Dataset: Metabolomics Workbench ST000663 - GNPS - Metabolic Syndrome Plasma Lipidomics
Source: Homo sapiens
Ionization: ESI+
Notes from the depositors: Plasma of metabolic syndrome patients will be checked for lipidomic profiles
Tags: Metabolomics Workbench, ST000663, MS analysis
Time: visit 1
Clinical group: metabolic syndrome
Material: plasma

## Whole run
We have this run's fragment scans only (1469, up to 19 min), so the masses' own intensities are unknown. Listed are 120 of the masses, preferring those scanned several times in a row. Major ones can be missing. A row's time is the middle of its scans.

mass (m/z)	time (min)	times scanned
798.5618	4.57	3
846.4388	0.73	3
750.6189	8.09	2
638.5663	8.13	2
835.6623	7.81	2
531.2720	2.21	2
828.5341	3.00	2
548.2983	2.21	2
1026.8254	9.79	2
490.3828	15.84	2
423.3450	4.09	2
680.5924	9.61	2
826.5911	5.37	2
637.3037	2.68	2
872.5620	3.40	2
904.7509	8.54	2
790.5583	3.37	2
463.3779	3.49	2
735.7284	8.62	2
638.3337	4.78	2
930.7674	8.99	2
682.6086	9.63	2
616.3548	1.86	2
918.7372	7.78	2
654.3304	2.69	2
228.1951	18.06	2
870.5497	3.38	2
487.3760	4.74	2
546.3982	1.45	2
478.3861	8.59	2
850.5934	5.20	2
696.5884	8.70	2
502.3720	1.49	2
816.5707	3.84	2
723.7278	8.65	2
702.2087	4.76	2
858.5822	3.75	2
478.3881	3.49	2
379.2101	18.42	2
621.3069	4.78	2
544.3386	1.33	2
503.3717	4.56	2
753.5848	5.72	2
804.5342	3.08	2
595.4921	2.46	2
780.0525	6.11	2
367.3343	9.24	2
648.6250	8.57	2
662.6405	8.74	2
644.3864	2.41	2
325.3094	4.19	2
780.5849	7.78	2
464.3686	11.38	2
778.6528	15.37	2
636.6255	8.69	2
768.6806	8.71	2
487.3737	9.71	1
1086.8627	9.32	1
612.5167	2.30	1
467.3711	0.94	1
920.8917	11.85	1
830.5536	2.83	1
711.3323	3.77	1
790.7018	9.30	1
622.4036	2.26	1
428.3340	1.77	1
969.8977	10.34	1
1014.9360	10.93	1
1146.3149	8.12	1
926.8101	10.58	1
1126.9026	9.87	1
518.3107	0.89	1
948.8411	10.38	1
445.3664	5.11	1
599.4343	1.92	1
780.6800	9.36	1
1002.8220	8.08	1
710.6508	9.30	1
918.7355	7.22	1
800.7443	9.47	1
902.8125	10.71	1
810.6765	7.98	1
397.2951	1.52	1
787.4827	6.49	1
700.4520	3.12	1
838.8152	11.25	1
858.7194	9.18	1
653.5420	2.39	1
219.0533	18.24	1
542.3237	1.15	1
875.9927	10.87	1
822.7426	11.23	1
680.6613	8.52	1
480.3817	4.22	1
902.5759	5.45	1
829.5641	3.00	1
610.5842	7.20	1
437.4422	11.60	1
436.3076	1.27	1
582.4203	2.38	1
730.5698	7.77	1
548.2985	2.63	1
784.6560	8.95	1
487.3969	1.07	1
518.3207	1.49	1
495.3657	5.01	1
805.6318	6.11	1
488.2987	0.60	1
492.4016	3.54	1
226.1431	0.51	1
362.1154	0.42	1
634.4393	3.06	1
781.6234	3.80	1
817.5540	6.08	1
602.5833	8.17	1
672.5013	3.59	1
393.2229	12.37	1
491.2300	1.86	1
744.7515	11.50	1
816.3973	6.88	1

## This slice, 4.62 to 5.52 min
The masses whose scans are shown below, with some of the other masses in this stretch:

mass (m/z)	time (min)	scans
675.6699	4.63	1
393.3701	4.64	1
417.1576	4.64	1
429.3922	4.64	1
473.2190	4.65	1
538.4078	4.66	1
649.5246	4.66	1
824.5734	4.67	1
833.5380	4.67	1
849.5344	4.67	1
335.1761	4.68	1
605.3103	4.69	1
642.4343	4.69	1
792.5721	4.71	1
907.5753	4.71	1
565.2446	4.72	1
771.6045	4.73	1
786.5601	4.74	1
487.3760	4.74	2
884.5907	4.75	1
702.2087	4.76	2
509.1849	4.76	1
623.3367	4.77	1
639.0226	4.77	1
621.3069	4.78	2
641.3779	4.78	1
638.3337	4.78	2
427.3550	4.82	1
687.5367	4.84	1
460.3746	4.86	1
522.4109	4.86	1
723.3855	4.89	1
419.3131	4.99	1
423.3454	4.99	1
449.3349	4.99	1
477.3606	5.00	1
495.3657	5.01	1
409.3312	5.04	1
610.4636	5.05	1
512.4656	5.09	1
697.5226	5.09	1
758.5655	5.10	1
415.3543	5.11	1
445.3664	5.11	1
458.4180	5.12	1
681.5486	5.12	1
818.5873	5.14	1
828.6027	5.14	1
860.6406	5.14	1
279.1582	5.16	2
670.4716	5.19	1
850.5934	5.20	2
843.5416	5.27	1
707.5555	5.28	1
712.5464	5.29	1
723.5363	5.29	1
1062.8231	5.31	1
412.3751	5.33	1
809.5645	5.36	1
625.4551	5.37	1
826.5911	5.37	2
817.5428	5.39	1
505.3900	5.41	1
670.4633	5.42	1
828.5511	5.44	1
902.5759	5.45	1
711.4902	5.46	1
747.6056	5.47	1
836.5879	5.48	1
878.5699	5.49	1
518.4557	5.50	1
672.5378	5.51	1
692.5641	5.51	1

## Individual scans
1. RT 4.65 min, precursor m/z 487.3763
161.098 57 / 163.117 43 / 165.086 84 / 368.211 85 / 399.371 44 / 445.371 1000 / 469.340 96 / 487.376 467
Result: Best ion formula, uncertain: C31H51O4+. This scan alone may not settle the call.

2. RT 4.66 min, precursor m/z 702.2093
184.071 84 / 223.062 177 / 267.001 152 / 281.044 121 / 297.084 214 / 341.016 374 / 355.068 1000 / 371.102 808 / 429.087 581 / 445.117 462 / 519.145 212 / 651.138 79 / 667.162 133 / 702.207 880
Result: Likely siloxane background ion.

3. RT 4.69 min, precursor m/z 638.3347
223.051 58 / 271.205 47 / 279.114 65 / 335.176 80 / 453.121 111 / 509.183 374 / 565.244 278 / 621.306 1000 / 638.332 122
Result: Best ion formula, uncertain: C33H54NO7P2+.
Candidates for C33H50O7P2 [M+NH4]+, with the chance of each: CC(C)(C)c1ccc(OP2OCC3(CO2)COP(=O)(Oc2ccc(C(C)(C)C)cc2C(C)(C)C)OC3)c(C(C)(C)C)c1 39%; something else 61%
Annotated peaks: 223.051 = C11H12O3P+; 271.205 = C19H27O+; 453.121 = C21H27O7P2+; 509.183 = C25H35O7P2+; 565.244 = C29H43O7P2+; 621.306 = C33H51O7P2+; 638.332 = precursor

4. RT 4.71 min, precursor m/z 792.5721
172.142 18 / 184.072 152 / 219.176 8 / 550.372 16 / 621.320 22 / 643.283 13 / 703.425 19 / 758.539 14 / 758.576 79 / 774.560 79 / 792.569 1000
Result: Likely the lipid PC 34:1;O2 (C42H82NO10P, [M+H]+).
Annotated peaks: 184.072 = C5H15NO4P+; 219.176 = C15H23O+; 774.560 = C42H81NO9P+; 792.569 = precursor

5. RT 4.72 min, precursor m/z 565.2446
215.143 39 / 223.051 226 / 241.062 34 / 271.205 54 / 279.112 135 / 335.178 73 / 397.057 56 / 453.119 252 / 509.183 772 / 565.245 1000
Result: Best ion formula, uncertain: C29H43O7P2+.
Annotated peaks: 215.143 = C15H19O+; 223.051 = C11H12O3P+; 241.062 = C11H14O4P+; 271.205 = C19H27O+; 397.057 = C17H19O7P2+; 453.119 = C21H27O7P2+; 509.183 = C25H35O7P2+; 565.245 = precursor

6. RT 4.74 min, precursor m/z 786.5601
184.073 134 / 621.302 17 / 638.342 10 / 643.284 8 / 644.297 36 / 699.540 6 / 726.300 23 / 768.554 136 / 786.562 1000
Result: Best ion formula, uncertain: C43H81NO9P+.
Annotated peaks: 184.073 = C5H15NO4P+; 768.554 = C43H79NO8P+; 786.562 = precursor

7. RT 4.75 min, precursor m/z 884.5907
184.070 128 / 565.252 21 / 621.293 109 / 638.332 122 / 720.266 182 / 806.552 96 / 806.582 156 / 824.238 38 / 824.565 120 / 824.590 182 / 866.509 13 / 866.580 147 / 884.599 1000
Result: Precursor loses H2O to 866.580, C6H6 to 806.552.

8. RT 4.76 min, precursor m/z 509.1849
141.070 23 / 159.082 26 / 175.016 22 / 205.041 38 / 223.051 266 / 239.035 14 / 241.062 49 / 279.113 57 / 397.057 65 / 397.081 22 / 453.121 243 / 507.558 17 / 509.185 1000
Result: Likely metal adduct ion.

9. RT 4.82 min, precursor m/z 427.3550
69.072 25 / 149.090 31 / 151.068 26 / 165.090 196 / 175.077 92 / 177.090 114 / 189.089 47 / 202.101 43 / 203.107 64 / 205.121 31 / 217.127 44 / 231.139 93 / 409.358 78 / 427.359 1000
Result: Likely formula C29H46O2 ([M+H]+, ion C29H47O2+).
Candidates for C29H46O2 [M+H]+, with the chance of each: CC(C)=CCCC(C)=CCCC(C)CCCC1(C)CCc2c(C)c(O)c(C)c(C)c2O1 23%; Cc1c(C)c2c(c(C)c1O)CCC(C)(CCCC(C)CC=CC(C)C=CCC(C)C)O2 8%; C=CC(C(C)CCC=C(C)CCCC(C)C)C1(C)CCc2c(C)c(O)c(C)c(C)c2O1 8%; something else 61%
Annotated peaks: 165.090 = C10H13O2+; 177.090 = C11H13O2+; 203.107 = C13H15O2+; 205.121 = C13H17O2+; 231.139 = C15H19O2+; 427.359 = precursor

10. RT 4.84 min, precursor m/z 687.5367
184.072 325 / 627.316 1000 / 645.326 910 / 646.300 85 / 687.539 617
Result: Best ion formula, uncertain: C38H76N2O6P+. This scan alone may not settle the call. Much of the strong signal is not assigned to this ion.

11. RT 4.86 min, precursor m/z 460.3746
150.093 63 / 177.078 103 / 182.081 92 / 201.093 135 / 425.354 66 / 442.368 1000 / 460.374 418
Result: Composition C29H50NO3+; not identified further.
Annotated peaks: 177.078 = C10H11NO2+•; 182.081 = C9H12NO3+; 442.368 = C29H48NO2+; 460.374 = precursor

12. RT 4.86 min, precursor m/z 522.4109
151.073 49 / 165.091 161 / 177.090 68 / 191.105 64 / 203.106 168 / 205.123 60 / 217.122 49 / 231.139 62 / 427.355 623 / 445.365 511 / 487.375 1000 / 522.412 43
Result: Likely formula C31H52O5 ([M+NH4]+, ion C31H56NO5+). Class: Prenol lipids.
Annotated peaks: 165.091 = C10H13O2+; 177.090 = C11H13O2+; 191.105 = C12H15O2+; 203.106 = C13H15O2+; 205.123 = C13H17O2+; 217.122 = C14H17O2+; 231.139 = C15H19O2+; 427.355 = C29H47O2+; 445.365 = C29H49O3+; 487.375 = C31H51O4+; 522.412 = precursor

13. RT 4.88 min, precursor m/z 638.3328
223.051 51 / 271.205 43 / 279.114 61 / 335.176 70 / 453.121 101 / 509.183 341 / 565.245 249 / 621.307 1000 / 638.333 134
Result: Best ion formula, uncertain: C33H54NO7P2+.
Candidates for C33H50O7P2 [M+NH4]+, with the chance of each: CC(C)(C)c1ccc(OP2OCC3(CO2)COP(=O)(Oc2ccc(C(C)(C)C)cc2C(C)(C)C)OC3)c(C(C)(C)C)c1 39%; something else 61%
Annotated peaks: 223.051 = C11H12O3P+; 271.205 = C19H27O+; 453.121 = C21H27O7P2+; 509.183 = C25H35O7P2+; 565.245 = C29H43O7P2+; 621.307 = C33H51O7P2+; 638.333 = precursor

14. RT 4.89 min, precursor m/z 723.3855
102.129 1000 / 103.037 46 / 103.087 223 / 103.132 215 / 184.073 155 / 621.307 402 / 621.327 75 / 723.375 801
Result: Fragments with one fitting formula: 103.087 C4H11N2O+, 102.129 C6H16N+.

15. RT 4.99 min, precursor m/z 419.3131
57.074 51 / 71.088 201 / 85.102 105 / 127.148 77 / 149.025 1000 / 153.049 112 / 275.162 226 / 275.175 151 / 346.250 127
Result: Composition C26H43O4+; not identified further. This scan alone may not settle the call.

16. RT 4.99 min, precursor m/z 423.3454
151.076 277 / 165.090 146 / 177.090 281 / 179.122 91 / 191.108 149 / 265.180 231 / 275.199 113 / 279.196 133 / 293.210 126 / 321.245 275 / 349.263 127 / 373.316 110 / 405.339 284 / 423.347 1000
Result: Best ion formula, uncertain: C26H47O4+.

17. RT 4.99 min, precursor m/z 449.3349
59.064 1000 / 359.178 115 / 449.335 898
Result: Best ion formula, uncertain: C29H46NaO2+. Another ion of the same compound would help confirm this. Much of the strong signal is not assigned to this ion.

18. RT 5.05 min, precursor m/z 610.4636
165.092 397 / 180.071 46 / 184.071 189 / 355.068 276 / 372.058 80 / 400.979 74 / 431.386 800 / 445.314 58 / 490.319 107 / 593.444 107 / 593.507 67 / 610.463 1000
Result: Best ion formula, uncertain: C35H64NO7+. This scan alone may not settle the call.

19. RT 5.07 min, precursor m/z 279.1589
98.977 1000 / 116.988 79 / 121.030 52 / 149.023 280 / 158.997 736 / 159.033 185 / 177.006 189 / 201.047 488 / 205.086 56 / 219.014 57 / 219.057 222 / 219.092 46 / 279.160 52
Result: Reads as calcium adduct ion (CaC10H27N2O4+).

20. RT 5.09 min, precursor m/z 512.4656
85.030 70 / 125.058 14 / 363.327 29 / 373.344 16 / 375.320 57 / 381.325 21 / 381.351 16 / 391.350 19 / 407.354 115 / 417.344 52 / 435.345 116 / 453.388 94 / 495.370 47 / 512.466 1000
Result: Best ion formula, uncertain: C31H62NO4+.

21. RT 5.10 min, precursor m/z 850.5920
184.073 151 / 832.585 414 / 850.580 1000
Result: Likely the lipid PC 40:6;O (C48H84NO9P, [M+H]+).
Annotated peaks: 184.073 = C5H15NO4P+; 832.585 = C48H83NO8P+

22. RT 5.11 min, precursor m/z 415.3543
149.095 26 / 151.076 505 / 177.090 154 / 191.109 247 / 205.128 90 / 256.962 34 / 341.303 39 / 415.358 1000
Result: Composition C28H47O2+; not identified further. This scan alone may not settle the call.
Candidates for C28H46O2 [M+H]+, with the chance of each: CC(C)=CCCC(C)CCCC(C)CCCC1(C)CCc2cc(O)c(C)c(C)c2O1 13%; CC(=CCCC(C)CCCC1(C)CCc2c(C)c(O)cc(C)c2O1)CCCC(C)C 7%; CC(=CCC1=CC(=O)C(C)=C(C)C1=O)CCCC(C)CCCC(C)CCCC(C)C 5%; something else 75%
Annotated peaks: 149.095 = C10H13O+; 151.076 = C9H11O2+; 177.090 = C11H13O2+; 415.358 = precursor

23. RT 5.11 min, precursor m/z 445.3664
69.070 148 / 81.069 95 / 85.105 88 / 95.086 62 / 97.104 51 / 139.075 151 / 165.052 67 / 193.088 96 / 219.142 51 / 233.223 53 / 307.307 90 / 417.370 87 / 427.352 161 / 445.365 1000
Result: Best ion formula, uncertain: C29H49O3+.

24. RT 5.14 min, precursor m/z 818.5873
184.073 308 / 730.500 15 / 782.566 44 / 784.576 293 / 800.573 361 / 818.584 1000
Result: Likely formula C44H84NO10P ([M+H]+, ion C44H85NO10P+). Class: Glycerophospholipids.
Annotated peaks: 184.073 = C5H15NO4P+; 730.500 = C39H73NO9P+; 782.566 = C44H81NO8P+; 800.573 = C44H83NO9P+; 818.584 = precursor

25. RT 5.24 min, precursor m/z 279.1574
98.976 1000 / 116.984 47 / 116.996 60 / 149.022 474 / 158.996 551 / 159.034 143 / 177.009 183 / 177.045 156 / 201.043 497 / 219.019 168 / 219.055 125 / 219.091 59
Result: Reads as calcium adduct ion (CaC10H27N2O4+).

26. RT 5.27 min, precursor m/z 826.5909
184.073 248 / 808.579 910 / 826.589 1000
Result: Likely formula C46H84NO9P ([M+H]+, ion C46H85NO9P+).
Annotated peaks: 184.073 = C5H15NO4P+; 808.579 = C46H83NO8P+; 826.589 = precursor

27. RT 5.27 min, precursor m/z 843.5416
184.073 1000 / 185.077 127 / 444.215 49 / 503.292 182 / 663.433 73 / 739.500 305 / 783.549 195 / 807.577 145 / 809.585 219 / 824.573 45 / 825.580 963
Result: Likely formula C44H76NO11P ([M+NH4]+, ion C44H80N2O11P+).

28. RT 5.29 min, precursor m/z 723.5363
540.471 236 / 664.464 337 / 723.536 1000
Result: A weak lead: SM 34:2;O2, C39H77N2O6P, [M+Na]+.
Annotated peaks: 664.464 = C36H68NNaO6P+; 723.536 = precursor

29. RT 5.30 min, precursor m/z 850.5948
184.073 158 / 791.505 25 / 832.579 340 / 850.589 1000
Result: Likely the lipid PC 40:6;O (C48H84NO9P, [M+H]+).
Annotated peaks: 184.073 = C5H15NO4P+; 832.579 = C48H83NO8P+; 850.589 = precursor

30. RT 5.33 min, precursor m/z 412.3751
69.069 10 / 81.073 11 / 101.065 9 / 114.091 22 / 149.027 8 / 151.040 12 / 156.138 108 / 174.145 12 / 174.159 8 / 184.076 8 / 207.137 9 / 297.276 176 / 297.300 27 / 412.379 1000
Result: Composition C25H50NO3+; not identified further.
Annotated peaks: 69.069 = C5H9+; 114.091 = C6H12NO+; 156.138 = C9H18NO+; 207.137 = C13H19O2+; 297.276 = C19H37O2+; 412.379 = precursor

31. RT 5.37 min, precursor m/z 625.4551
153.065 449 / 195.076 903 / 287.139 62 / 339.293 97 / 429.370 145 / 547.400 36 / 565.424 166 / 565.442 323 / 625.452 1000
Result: Best ion formula, uncertain: C34H67NaO6P+. Another ion of the same compound would help confirm this.

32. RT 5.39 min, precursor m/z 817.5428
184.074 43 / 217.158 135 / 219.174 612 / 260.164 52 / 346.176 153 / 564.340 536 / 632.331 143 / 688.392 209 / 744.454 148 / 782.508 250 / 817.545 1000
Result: Likely formula C48H69N3O7 ([M+NH4]+, ion C48H73N4O7+). Class: Benzene and substituted derivatives.
Candidates for C48H69N3O7 [M+NH4]+, with the chance of each: CC(C)(C)c1cc(Cn2c(=O)n(Cc3cc(C(C)(C)C)c(O)c(C(C)(C)C)c3)c(=O)n(C(O)c3cc(C(C)(C)C)c(O)c(C(C)(C)C)c3)c2=O)cc(C(C)(C)C)c1O (in silico) 12%; CC(C)(C)c1cc(Cn2c(=O)n(Cc3cc(C(C)(C)C)c(O)c(C(C)(C)C)c3)c(=O)n(Cc3cc(C(C)(C)C)c(O)c(C(C)(C)CO)c3)c2=O)cc(C(C)(C)C)c1O (in silico) 4%; something else 84%
Annotated peaks: 217.158 = C15H21O+; 219.174 = C15H23O+; 260.164 = C16H22NO2+; 346.176 = C18H24N3O4+; 564.340 = C33H46N3O5+; 632.331 = C36H46N3O7+; 688.392 = C40H54N3O7+; 744.454 = C44H62N3O7+; 782.508 = C48H68N3O6+; 817.545 = precursor

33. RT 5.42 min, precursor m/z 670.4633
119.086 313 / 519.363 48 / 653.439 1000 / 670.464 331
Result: Likely formula C40H60O7 ([M+NH4]+, ion C40H64NO7+).
Annotated peaks: 119.086 = C9H11+; 519.363 = C31H51O6+; 653.439 = C40H61O7+; 670.464 = precursor

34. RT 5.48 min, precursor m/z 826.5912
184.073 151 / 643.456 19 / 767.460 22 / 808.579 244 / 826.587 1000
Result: Likely the lipid PC 38:4;O (C46H84NO9P, [M+H]+).
Annotated peaks: 184.073 = C5H15NO4P+; 808.579 = C46H83NO8P+; 826.587 = precursor

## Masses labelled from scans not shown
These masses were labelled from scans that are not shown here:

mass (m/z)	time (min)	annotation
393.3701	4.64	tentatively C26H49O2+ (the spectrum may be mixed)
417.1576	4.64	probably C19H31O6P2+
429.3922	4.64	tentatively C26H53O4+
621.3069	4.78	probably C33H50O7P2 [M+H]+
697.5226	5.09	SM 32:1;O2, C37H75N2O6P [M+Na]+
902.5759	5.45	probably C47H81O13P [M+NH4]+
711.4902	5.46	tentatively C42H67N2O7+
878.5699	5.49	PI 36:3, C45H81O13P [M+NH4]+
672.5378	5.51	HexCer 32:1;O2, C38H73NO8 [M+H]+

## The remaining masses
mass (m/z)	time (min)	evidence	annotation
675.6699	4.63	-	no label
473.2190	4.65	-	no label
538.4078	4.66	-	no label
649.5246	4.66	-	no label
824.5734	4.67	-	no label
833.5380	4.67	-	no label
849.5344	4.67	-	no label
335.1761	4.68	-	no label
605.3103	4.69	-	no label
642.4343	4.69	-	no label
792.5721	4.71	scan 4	likely PC 34:1;O2, C42H82NO10P [M+H]+
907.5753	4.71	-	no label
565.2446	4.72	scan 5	tentatively C29H43O7P2+
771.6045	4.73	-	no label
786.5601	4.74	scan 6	tentatively C43H81NO9P+
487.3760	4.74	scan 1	tentatively C31H51O4+
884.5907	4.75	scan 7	no label
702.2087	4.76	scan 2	probably a siloxane background ion
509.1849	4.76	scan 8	probably a metal adduct ion
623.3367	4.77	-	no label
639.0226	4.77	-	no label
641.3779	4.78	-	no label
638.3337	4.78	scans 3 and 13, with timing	probably [M+NH4]+ of the molecule that gives 621.3069 (C33H50O7P2)
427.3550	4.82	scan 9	probably C29H46O2 [M+H]+
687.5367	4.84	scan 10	tentatively C38H76N2O6P+ (the spectrum may be mixed)
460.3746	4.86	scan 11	C29H50NO3+
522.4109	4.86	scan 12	probably C31H52O5 [M+NH4]+
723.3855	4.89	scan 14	no label
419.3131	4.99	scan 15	probably C26H43O4+
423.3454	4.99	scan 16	tentatively C26H47O4+
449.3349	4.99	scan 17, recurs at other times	tentatively C29H46NaO2+ (the spectrum may be mixed) (perhaps background, or a peak's tail)
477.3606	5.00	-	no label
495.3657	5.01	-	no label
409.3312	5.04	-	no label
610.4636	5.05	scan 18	tentatively C35H64NO7+
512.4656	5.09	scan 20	tentatively C31H62NO4+
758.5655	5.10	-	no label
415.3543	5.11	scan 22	probably C28H47O2+
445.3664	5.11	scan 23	tentatively C29H49O3+
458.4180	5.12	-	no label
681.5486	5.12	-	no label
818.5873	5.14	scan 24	probably C44H84NO10P [M+H]+
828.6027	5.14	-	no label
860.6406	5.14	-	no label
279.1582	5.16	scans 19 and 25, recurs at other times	probably a calcium adduct ion (perhaps background, or a peak's tail)
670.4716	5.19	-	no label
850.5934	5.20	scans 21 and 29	likely PC 40:6;O, C48H84NO9P [M+H]+
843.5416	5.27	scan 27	probably C44H76NO11P [M+NH4]+
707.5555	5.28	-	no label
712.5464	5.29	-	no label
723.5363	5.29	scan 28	tentatively SM 34:2;O2, C39H77N2O6P [M+Na]+
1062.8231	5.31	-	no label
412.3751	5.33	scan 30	C25H50NO3+
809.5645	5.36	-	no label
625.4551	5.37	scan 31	tentatively C34H67NaO6P+
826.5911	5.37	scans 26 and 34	likely PC 38:4;O, C46H84NO9P [M+H]+
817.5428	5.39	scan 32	probably C48H69N3O7 [M+NH4]+
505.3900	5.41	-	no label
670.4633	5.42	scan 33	probably C40H60O7 [M+NH4]+
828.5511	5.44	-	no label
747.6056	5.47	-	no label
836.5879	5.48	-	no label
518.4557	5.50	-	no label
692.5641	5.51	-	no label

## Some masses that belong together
- At 4.78 min, 2 masses probably come from one molecule, C33H50O7P2: 621.3069 [M+H]+ and 638.3337 [M+NH4]+.